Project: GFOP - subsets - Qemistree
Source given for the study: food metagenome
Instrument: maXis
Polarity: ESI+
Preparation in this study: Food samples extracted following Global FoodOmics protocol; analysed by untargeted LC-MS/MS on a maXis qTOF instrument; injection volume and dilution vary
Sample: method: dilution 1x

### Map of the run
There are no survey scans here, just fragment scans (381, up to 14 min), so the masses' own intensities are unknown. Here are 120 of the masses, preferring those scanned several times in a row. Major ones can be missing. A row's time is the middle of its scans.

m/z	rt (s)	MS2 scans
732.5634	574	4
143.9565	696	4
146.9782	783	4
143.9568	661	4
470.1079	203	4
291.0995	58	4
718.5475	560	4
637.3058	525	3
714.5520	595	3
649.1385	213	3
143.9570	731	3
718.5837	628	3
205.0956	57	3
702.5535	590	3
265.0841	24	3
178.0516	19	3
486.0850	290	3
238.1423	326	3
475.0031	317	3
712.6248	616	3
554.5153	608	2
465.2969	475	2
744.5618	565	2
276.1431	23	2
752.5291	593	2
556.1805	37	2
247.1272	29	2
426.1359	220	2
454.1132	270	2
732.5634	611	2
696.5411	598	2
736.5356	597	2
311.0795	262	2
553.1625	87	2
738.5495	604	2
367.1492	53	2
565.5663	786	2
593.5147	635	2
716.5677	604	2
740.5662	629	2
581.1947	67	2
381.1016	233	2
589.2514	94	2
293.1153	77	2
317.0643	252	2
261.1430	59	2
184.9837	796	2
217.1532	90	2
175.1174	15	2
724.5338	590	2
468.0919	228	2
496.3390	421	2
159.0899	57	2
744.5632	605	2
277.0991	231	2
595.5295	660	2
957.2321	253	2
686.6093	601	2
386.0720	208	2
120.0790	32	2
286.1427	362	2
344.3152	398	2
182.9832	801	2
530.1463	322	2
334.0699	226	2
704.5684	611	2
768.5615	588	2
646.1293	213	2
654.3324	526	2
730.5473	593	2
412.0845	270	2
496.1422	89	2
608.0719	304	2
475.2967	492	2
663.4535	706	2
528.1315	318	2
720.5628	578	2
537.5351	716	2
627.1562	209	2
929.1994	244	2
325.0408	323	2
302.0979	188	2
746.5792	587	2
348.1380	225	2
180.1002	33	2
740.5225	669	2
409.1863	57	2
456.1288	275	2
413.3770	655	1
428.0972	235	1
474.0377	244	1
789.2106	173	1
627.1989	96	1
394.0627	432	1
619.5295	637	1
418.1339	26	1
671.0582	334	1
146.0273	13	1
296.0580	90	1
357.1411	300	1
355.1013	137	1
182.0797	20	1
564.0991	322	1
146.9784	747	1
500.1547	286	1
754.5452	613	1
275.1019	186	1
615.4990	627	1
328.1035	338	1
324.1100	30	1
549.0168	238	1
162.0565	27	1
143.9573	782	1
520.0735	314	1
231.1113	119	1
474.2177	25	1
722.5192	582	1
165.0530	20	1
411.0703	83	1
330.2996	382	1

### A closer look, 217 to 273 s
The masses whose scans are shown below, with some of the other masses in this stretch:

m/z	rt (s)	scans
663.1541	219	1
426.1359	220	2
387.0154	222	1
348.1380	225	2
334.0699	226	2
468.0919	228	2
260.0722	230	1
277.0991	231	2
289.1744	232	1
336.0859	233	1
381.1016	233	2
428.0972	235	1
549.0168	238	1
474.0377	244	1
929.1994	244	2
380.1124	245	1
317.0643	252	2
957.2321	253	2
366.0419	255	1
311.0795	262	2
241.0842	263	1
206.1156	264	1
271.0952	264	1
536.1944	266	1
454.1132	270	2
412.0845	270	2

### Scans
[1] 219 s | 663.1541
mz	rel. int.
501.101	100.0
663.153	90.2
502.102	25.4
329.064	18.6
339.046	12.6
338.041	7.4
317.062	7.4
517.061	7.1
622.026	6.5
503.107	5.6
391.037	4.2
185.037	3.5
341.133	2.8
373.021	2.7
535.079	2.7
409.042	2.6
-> The ion is C28H32NaO17+.

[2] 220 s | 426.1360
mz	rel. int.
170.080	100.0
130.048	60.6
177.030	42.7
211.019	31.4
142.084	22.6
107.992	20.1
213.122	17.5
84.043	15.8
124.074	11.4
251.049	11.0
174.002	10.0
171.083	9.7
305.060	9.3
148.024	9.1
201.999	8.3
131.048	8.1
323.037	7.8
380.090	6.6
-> Ranked ion formulas (unconfirmed): C17H25NNaO10+, score 0.23.

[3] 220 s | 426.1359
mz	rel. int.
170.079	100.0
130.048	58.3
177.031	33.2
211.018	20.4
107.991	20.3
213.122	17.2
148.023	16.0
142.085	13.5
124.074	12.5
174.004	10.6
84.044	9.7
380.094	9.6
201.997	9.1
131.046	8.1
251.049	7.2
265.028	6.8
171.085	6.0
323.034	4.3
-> Ranked ion formulas (unconfirmed): C17H25NNaO10+, score 0.13.

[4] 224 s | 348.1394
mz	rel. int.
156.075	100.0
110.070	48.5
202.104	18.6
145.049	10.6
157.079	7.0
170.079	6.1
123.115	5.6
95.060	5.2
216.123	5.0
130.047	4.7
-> By mass alone: 95.060 C5H7N2+. Ranked ion formulas (unconfirmed): C13H22N3O8+, score 0.45.

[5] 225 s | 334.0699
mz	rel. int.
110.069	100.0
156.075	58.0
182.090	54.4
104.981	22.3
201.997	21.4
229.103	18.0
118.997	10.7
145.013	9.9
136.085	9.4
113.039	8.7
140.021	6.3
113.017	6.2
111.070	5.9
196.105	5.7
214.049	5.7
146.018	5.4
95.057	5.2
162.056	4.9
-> Ranked ion formulas (unconfirmed): C11H16N3O7S+, score 0.22.

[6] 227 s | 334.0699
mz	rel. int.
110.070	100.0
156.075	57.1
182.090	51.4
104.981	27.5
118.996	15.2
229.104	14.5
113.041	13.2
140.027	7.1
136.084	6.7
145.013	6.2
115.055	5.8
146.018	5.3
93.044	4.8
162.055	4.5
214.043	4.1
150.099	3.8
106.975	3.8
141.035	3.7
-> Ranked ion formulas (unconfirmed): C11H16N3O7S+, score 0.13.

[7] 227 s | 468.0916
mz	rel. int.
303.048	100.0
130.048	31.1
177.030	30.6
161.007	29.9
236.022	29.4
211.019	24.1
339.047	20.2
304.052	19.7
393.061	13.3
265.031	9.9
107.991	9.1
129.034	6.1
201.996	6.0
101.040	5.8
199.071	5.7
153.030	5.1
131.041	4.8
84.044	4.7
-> Precursor loses C5H7NO3 to 339.047. Ranked ion formulas (unconfirmed): C15H22N3O12S+, score 0.33.

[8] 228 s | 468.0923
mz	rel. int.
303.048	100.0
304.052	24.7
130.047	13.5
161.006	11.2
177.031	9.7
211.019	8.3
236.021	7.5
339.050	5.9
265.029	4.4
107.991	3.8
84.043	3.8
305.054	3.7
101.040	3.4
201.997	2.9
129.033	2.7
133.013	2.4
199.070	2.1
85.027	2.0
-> Ranked ion formulas (unconfirmed): C20H22NO10S+, score 0.12.

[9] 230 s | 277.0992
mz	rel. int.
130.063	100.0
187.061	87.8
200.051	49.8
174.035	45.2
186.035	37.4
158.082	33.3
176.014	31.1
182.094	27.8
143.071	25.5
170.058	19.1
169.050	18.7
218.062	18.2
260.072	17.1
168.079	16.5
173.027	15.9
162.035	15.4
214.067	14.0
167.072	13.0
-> Tentative composition C14H17N2O2S+. Another ion of the same compound would help confirm this.
Peaks:
- m/z 130.063 C9H8N+
- m/z 162.035 C9H8NS+
- m/z 168.079 C12H10N+
- m/z 170.058 C11H8NO+
- m/z 174.035 C10H8NS+
- m/z 176.014 C9H6NOS+
- m/z 182.094 C13H12N+ loss of CH5NO2S
- m/z 186.035 C11H8NS+ loss of C3H9NO2
- m/z 200.051 C12H10NS+ loss of C2H7NO2
- m/z 214.067 C13H12NS+ loss of CH5NO2
- m/z 218.062 C12H12NOS+ loss of C2H5NO
- m/z 260.072 C14H14NO2S+ loss of NH3

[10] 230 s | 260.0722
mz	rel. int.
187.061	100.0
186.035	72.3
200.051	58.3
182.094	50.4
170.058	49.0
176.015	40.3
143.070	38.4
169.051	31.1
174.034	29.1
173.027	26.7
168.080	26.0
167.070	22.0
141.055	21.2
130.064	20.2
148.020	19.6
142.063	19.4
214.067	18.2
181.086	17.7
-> The ion is C14H14NO2S+.
Peaks:
- m/z 130.064 C9H8N+
- m/z 142.063 C10H8N+
- m/z 148.020 C8H6NS+
- m/z 168.080 C12H10N+ loss of C2H4O2S
- m/z 170.058 C11H8NO+ loss of C3H6OS
- m/z 174.034 C10H8NS+ loss of C4H6O2
- m/z 176.015 C9H6NOS+ loss of C5H8O
- m/z 182.094 C13H12N+ loss of CH2O2S
- m/z 186.035 C11H8NS+ loss of C3H6O2
- m/z 200.051 C12H10NS+ loss of C2H4O2
- m/z 214.067 C13H12NS+ loss of CH2O2

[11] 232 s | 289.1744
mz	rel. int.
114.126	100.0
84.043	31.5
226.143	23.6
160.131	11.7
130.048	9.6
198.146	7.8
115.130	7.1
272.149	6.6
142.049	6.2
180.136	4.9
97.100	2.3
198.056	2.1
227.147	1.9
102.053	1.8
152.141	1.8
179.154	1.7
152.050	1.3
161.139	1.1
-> Level 3: related to the [M+H]+ ion of gamma-Glutamylleucine, CC(C)CC(N=C(O)CCC(N)C(=O)O)C(=O)O, with +C2H4 (+28.0313 Da). Ion C13H25N2O5+, neutral C13H24N2O5. The scaffold is a hypothesis.
Peaks:
- m/z 84.043 C4H6NO+
- m/z 102.053 C4H8NO2+
- m/z 114.126 C7H16N+
- m/z 130.048 C5H8NO3+
- m/z 142.049 C6H8NO3+
- m/z 160.131 C8H18NO2+
- m/z 180.136 C11H18NO+
- m/z 198.146 C11H20NO2+ loss of C2H5NO3
- m/z 226.143 C12H20NO3+ loss of CH5NO2
- m/z 272.149 C13H22NO5+ loss of NH3

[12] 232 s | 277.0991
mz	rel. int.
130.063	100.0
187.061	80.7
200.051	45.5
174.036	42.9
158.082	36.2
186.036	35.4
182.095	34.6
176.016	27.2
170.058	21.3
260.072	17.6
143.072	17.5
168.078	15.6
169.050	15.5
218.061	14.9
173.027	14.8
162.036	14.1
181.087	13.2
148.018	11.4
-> Tentative composition C14H17N2O2S+. Another ion of the same compound would help confirm this.
Peaks:
- m/z 130.063 C9H8N+
- m/z 162.036 C9H8NS+
- m/z 168.078 C12H10N+
- m/z 170.058 C11H8NO+
- m/z 174.036 C10H8NS+
- m/z 176.016 C9H6NOS+
- m/z 182.095 C13H12N+ loss of CH5NO2S
- m/z 186.036 C11H8NS+ loss of C3H9NO2
- m/z 200.051 C12H10NS+ loss of C2H7NO2
- m/z 218.061 C12H12NOS+ loss of C2H5NO
- m/z 260.072 C14H14NO2S+ loss of NH3

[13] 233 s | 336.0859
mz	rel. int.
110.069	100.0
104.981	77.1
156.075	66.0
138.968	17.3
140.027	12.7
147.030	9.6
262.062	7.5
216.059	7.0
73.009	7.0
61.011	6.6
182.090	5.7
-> Ranked ion formulas (unconfirmed): C11H18N3O7S+, score 0.15.

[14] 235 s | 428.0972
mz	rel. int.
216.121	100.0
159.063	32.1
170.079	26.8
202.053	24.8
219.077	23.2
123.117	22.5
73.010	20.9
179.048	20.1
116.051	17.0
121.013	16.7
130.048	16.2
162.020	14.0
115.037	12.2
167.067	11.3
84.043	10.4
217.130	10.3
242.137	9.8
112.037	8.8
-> By mass alone: 123.117 C9H15+. Ranked ion formulas (unconfirmed): C18H22NO9S+, score 0.20.

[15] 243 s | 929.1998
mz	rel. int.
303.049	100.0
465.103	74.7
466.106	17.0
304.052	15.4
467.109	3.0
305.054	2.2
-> The ion is C42H41O24+. Class: Flavonoids.
Peaks:
- m/z 303.049 C15H11O7+

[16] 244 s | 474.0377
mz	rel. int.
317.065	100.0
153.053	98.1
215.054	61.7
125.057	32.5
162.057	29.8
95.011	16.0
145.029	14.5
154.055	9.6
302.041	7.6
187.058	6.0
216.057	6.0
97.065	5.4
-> Unassigned.

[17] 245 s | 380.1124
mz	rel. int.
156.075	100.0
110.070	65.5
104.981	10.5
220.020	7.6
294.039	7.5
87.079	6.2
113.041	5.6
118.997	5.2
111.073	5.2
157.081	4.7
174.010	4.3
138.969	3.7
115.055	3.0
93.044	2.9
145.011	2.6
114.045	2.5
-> Ranked ion formulas (unconfirmed): C16H23NNaO6S+, score 0.10.

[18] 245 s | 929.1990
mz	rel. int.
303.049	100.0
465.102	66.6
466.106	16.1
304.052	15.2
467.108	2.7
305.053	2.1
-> The ion is C42H41O24+. Class: Flavonoids.
Peaks:
- m/z 303.049 C15H11O7+

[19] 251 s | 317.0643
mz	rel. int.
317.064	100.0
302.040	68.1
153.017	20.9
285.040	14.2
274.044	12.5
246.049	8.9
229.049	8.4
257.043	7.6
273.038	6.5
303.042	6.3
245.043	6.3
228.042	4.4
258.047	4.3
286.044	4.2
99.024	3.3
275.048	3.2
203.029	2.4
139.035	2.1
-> The ion is C16H13O7+. Class: Flavonoids.
Peaks:
- m/z 153.017 C7H5O4+
- m/z 229.049 C13H9O4+ loss of C3H4O3
- m/z 245.043 C13H9O5+ loss of C3H4O2
- m/z 257.043 C14H9O5+ loss of C2H4O2
- m/z 273.038 C14H9O6+ loss of C2H4O
- m/z 285.040 C15H9O6+ loss of CH4O
- m/z 317.064 C16H13O7+ precursor

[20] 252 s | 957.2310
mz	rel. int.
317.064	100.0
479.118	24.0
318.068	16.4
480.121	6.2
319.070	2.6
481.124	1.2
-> The ion is C44H45O24+. Class: Flavonoids.
Peaks:
- m/z 317.064 C16H13O7+
Possible structures for C22H22O12 [2M+H]+ (probability):
- 9% Isorhamnetin-3-O-glucoside, COc1cc(-c2oc3cc(O)cc(O)c3c(=O)c2OC2OC(CO)C(O)C(O)C2O)ccc1O
- 5% Rhamnetin 3-galactoside, COc1cc(O)c2c(=O)c(OC3OC(CO)C(O)C(O)C3O)c(-c3ccc(O)c(O)c3)oc2c1
- 86% something else

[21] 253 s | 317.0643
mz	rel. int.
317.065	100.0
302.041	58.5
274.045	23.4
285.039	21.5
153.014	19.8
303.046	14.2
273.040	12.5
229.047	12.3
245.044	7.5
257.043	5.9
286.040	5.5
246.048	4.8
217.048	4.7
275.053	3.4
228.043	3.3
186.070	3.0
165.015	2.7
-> The ion is C16H13O7+.
Peaks:
- m/z 165.015 C8H5O4+
- m/z 217.048 C12H9O4+
- m/z 229.047 C13H9O4+ loss of C3H4O3
- m/z 245.044 C13H9O5+ loss of C3H4O2
- m/z 257.043 C14H9O5+ loss of C2H4O2
- m/z 275.053 C14H11O6+ loss of C2H2O
- m/z 285.039 C15H9O6+ loss of CH4O
- m/z 317.065 C16H13O7+ precursor

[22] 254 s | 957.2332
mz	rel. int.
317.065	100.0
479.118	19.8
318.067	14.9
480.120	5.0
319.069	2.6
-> The ion is C44H45O24+. Class: Flavonoids.
Peaks:
- m/z 317.065 C16H13O7+
Possible structures for C22H22O12 [2M+H]+ (probability):
- 9% Isorhamnetin-3-O-glucoside, COc1cc(-c2oc3cc(O)cc(O)c3c(=O)c2OC2OC(CO)C(O)C(O)C2O)ccc1O
- 5% Rhamnetin 3-galactoside, COc1cc(O)c2c(=O)c(OC3OC(CO)C(O)C(O)C3O)c(-c3ccc(O)c(O)c3)oc2c1
- 86% something else

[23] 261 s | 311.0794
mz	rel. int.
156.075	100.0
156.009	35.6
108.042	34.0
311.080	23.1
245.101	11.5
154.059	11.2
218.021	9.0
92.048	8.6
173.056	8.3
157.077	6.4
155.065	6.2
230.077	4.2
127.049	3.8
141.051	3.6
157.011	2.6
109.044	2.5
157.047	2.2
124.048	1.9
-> Likely Sulfadimethoxine, COc1cc(NS(=O)(=O)c2ccc(N)cc2)nc(OC)n1 (C12H14N4O4S, [M+H]+).
Peaks:
- m/z 92.048 C6H6N+
- m/z 108.042 C6H6NO+
- m/z 154.059 C6H8N3O2+
- m/z 156.009 C6H6NO2S+
- m/z 156.075 C6H10N3O2+
- m/z 173.056 C6H9N2O4+
- m/z 218.021 C6H8N3O4S+ loss of C6H7N
- m/z 245.101 C12H13N4O2+ loss of H2O2S
- m/z 311.080 C12H15N4O4S+ precursor
Possible structures for C12H14N4O4S [M+H]+ (probability):
- 79% Sulfadimethoxine, COc1cc(NS(=O)(=O)c2ccc(N)cc2)nc(OC)n1
- 9% sulphamoprine, COc1cc(OC)nc(NS(=O)(=O)c2ccc(N)cc2)n1
- 5% Sulfadoxine, COc1ncnc(NS(=O)(=O)c2ccc(N)cc2)c1OC
- 7% something else

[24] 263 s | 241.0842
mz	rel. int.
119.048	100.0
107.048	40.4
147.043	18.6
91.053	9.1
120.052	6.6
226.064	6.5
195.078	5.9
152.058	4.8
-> The ion is C15H13O3+.
Peaks:
- m/z 91.053 C7H7+
- m/z 107.048 C7H7O+
- m/z 119.048 C8H7O+
- m/z 147.043 C9H7O2+ loss of C6H6O
- m/z 195.078 C14H11O+ loss of CH2O2
Possible structures for C15H12O3 [M+H]+ (probability):
- 17% 3-(4-hydroxyphenyl)-2,3-dihydrochromen-4-one, O=C1c2ccccc2OCC1c1ccc(O)cc1
- 3% 3-(4-hydroxyphenyl)-3,4-dihydrochromen-2-one, O=C1Oc2ccccc2CC1c1ccc(O)cc1
- 80% something else

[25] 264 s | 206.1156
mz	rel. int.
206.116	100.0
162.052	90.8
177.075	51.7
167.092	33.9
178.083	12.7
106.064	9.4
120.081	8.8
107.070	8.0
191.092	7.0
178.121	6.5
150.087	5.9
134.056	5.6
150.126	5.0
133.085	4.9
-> The ion is C12H16NO2+.
Peaks:
- m/z 106.064 C7H8N+
- m/z 120.081 C8H10N+ loss of C4H6O2
- m/z 150.126 C10H16N+ loss of C2O2
- m/z 162.052 C9H8NO2+ loss of C3H8
- m/z 178.083 C10H12NO2+ loss of C2H4
- m/z 178.121 C11H16NO+ loss of CO
- m/z 206.116 C12H16NO2+ precursor

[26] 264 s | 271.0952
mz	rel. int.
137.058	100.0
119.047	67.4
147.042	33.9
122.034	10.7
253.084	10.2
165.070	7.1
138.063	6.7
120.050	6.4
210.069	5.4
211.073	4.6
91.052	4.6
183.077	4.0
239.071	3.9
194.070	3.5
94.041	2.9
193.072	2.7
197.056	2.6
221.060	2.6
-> The ion is C16H15O4+.
Peaks:
- m/z 91.052 C7H7+
- m/z 119.047 C8H7O+
- m/z 137.058 C8H9O2+
- m/z 147.042 C9H7O2+
- m/z 165.070 C13H9+
- m/z 183.077 C13H11O+ loss of C3H4O3
- m/z 211.073 C14H11O2+ loss of C2H4O2
- m/z 253.084 C16H13O3+ loss of H2O

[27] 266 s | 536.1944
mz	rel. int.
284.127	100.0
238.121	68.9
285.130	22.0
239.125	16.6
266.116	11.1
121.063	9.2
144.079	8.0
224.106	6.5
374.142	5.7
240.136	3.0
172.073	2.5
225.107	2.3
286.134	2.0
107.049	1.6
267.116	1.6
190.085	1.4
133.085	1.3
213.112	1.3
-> Ranked ion formulas (unconfirmed): C22H34NO14+, score 0.50; C20H35NNaO14+, score 0.09.

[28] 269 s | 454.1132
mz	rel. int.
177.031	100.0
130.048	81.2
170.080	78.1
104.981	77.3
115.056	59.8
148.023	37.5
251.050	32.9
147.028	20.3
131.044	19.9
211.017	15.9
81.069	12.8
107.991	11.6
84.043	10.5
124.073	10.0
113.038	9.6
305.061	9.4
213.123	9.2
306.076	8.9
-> By mass alone: 113.038 C9H5+. Ranked ion formulas (unconfirmed): C18H25NNaO9S+, score 0.10.

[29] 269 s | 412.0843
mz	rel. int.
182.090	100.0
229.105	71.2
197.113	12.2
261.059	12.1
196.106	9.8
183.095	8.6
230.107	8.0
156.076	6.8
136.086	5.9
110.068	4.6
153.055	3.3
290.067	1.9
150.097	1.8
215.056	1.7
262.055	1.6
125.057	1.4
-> Ranked ion formulas (unconfirmed): C14H20N3NaO8P+, score 0.10.

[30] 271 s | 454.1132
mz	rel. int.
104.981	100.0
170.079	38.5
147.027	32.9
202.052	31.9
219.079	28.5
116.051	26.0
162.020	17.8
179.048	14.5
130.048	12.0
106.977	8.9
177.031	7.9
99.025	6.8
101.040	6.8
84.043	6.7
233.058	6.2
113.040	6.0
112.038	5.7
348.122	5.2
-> Ranked ion formulas (unconfirmed): C18H25NNaO9S+, score 0.11; C24H24NO4S2+, score 0.08.

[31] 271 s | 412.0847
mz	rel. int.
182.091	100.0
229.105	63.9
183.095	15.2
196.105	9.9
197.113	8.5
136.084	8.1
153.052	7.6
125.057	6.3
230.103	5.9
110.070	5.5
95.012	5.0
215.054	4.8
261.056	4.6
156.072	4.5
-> Unknown.

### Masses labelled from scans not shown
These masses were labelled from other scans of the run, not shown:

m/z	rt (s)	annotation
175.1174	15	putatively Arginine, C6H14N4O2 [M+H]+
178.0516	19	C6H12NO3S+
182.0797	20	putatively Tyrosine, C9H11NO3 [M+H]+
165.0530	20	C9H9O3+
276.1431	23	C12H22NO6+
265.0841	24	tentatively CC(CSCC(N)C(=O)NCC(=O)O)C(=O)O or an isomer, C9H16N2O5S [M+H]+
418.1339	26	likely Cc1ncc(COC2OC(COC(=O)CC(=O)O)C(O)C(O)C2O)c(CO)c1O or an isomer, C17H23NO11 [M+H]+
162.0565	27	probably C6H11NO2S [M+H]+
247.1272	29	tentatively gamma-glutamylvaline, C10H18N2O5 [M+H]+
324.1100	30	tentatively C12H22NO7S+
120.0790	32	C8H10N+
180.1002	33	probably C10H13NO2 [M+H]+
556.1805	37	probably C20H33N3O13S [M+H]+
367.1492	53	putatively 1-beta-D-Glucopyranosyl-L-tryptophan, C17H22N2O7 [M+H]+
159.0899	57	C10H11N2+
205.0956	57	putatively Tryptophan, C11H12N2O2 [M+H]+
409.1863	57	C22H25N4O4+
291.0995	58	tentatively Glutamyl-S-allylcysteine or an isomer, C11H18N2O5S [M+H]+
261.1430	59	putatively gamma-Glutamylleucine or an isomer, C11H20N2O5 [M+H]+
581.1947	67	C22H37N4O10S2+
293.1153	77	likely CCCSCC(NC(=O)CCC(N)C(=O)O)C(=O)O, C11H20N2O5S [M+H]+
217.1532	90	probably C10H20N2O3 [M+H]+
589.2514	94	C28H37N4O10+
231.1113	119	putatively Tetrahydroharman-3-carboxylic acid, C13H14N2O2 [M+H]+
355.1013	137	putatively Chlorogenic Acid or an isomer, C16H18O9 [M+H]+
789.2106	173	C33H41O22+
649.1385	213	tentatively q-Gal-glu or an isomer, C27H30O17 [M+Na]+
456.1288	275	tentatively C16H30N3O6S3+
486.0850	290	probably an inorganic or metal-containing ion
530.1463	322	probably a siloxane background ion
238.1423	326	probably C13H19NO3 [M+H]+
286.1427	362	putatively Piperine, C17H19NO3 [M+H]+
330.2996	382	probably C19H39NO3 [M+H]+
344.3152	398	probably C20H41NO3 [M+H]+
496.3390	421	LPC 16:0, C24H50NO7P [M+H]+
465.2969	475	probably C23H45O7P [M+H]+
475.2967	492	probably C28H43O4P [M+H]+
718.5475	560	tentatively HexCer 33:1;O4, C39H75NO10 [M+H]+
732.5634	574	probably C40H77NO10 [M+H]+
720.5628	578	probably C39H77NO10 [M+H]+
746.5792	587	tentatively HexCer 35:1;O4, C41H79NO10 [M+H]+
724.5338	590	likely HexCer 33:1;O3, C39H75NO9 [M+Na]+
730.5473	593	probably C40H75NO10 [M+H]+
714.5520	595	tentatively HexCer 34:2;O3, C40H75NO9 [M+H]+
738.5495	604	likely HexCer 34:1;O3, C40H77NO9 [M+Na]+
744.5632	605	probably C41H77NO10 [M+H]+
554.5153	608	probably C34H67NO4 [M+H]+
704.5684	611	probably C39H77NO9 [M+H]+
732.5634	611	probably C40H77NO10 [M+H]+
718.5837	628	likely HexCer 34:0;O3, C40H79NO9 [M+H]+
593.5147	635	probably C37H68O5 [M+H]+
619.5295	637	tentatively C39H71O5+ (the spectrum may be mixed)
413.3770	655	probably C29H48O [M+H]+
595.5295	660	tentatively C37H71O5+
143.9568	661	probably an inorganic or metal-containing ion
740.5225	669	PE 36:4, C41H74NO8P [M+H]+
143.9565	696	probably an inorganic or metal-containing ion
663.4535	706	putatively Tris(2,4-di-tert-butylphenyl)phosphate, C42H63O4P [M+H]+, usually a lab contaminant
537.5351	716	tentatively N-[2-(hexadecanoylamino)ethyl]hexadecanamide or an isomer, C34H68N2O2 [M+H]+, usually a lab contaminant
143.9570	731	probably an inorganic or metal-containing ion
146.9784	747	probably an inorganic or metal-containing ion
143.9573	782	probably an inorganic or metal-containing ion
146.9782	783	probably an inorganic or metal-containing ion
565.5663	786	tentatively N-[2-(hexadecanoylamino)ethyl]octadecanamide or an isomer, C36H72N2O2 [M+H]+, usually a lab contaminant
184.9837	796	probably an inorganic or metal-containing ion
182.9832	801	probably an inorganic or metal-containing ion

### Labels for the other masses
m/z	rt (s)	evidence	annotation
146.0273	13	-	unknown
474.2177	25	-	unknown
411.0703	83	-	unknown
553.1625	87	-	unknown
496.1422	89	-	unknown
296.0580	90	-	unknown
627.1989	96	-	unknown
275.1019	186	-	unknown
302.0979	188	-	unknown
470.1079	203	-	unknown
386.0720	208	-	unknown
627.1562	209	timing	probably [M+H]+ of the molecule that gives 649.1385 (tentatively q-Gal-glu or an isomer)
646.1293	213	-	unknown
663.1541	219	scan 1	probably C28H32NaO17+
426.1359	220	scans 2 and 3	unknown
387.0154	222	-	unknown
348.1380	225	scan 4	unknown
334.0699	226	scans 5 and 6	unknown
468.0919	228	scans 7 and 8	unknown
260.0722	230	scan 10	C14H14NO2S+
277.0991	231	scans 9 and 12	tentatively C14H17N2O2S+
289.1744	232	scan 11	probably C13H24N2O5 [M+H]+
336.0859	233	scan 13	unknown
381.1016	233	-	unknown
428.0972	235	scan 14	unknown
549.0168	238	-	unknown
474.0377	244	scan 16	unknown
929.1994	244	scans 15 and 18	C42H41O24+
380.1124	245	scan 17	unknown
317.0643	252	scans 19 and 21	C16H13O7+
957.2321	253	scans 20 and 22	C44H45O24+
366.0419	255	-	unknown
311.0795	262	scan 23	likely Sulfadimethoxine, C12H14N4O4S [M+H]+, often an added standard
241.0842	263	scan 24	C15H13O3+
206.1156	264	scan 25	C12H16NO2+
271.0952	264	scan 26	C16H15O4+
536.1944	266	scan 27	unknown
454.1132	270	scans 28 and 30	unknown
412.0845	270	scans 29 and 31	unknown
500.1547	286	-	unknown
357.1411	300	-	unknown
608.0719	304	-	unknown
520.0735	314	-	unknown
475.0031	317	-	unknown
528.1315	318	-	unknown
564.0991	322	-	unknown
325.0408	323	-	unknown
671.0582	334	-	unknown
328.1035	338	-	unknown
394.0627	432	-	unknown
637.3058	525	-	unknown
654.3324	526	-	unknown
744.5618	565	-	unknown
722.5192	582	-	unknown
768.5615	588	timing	probably [M+Na]+ of the molecule that gives 746.5792 (tentatively HexCer 35:1;O4)
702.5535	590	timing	probably [M+H]+ of the molecule that gives 724.5338 (likely HexCer 33:1;O3)
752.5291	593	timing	probably [M+Na]+ of the molecule that gives 730.5473 (C40H75NO10)
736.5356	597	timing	probably [M+Na]+ of the molecule that gives 714.5520 (tentatively HexCer 34:2;O3)
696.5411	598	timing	probably [M+H-H2O]+ of the molecule that gives 714.5520 (tentatively HexCer 34:2;O3)
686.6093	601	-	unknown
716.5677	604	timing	probably [M+H]+ of the molecule that gives 738.5495 (likely HexCer 34:1;O3)
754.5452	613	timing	probably [M+Na]+ of the molecule that gives 732.5634 (C40H77NO10)
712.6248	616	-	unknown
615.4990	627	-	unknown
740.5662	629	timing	probably [M+Na]+ of the molecule that gives 718.5837 (likely HexCer 34:0;O3)

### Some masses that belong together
- At 213 s, 2 masses probably come from one molecule, tentatively q-Gal-glu or an isomer (C27H30O17): 649.1385 [M+Na]+ and 627.1562 [M+H]+.
- At 587 s, 2 masses probably come from one molecule, tentatively HexCer 35:1;O4 (C41H79NO10): 746.5792 [M+H]+ and 768.5615 [M+Na]+.
- At 590 s, 2 masses probably come from one molecule, likely HexCer 33:1;O3 (C39H75NO9): 724.5338 [M+Na]+ and 702.5535 [M+H]+.
- At 593 s, 2 masses probably come from one molecule, C40H75NO10: 730.5473 [M+H]+ and 752.5291 [M+Na]+.
- At 595 s, 3 masses probably come from one molecule, tentatively HexCer 34:2;O3 (C40H75NO9): 714.5520 [M+H]+, 736.5356 [M+Na]+ and 696.5411 [M+H-H2O]+.
- At 604 s, 2 masses probably come from one molecule, likely HexCer 34:1;O3 (C40H77NO9): 738.5495 [M+Na]+ and 716.5677 [M+H]+.
- At 611 s, 2 masses probably come from one molecule, C40H77NO10: 732.5634 [M+H]+ and 754.5452 [M+Na]+.
- At 628 s, 2 masses probably come from one molecule, likely HexCer 34:0;O3 (C40H79NO9): 718.5837 [M+H]+ and 740.5662 [M+Na]+.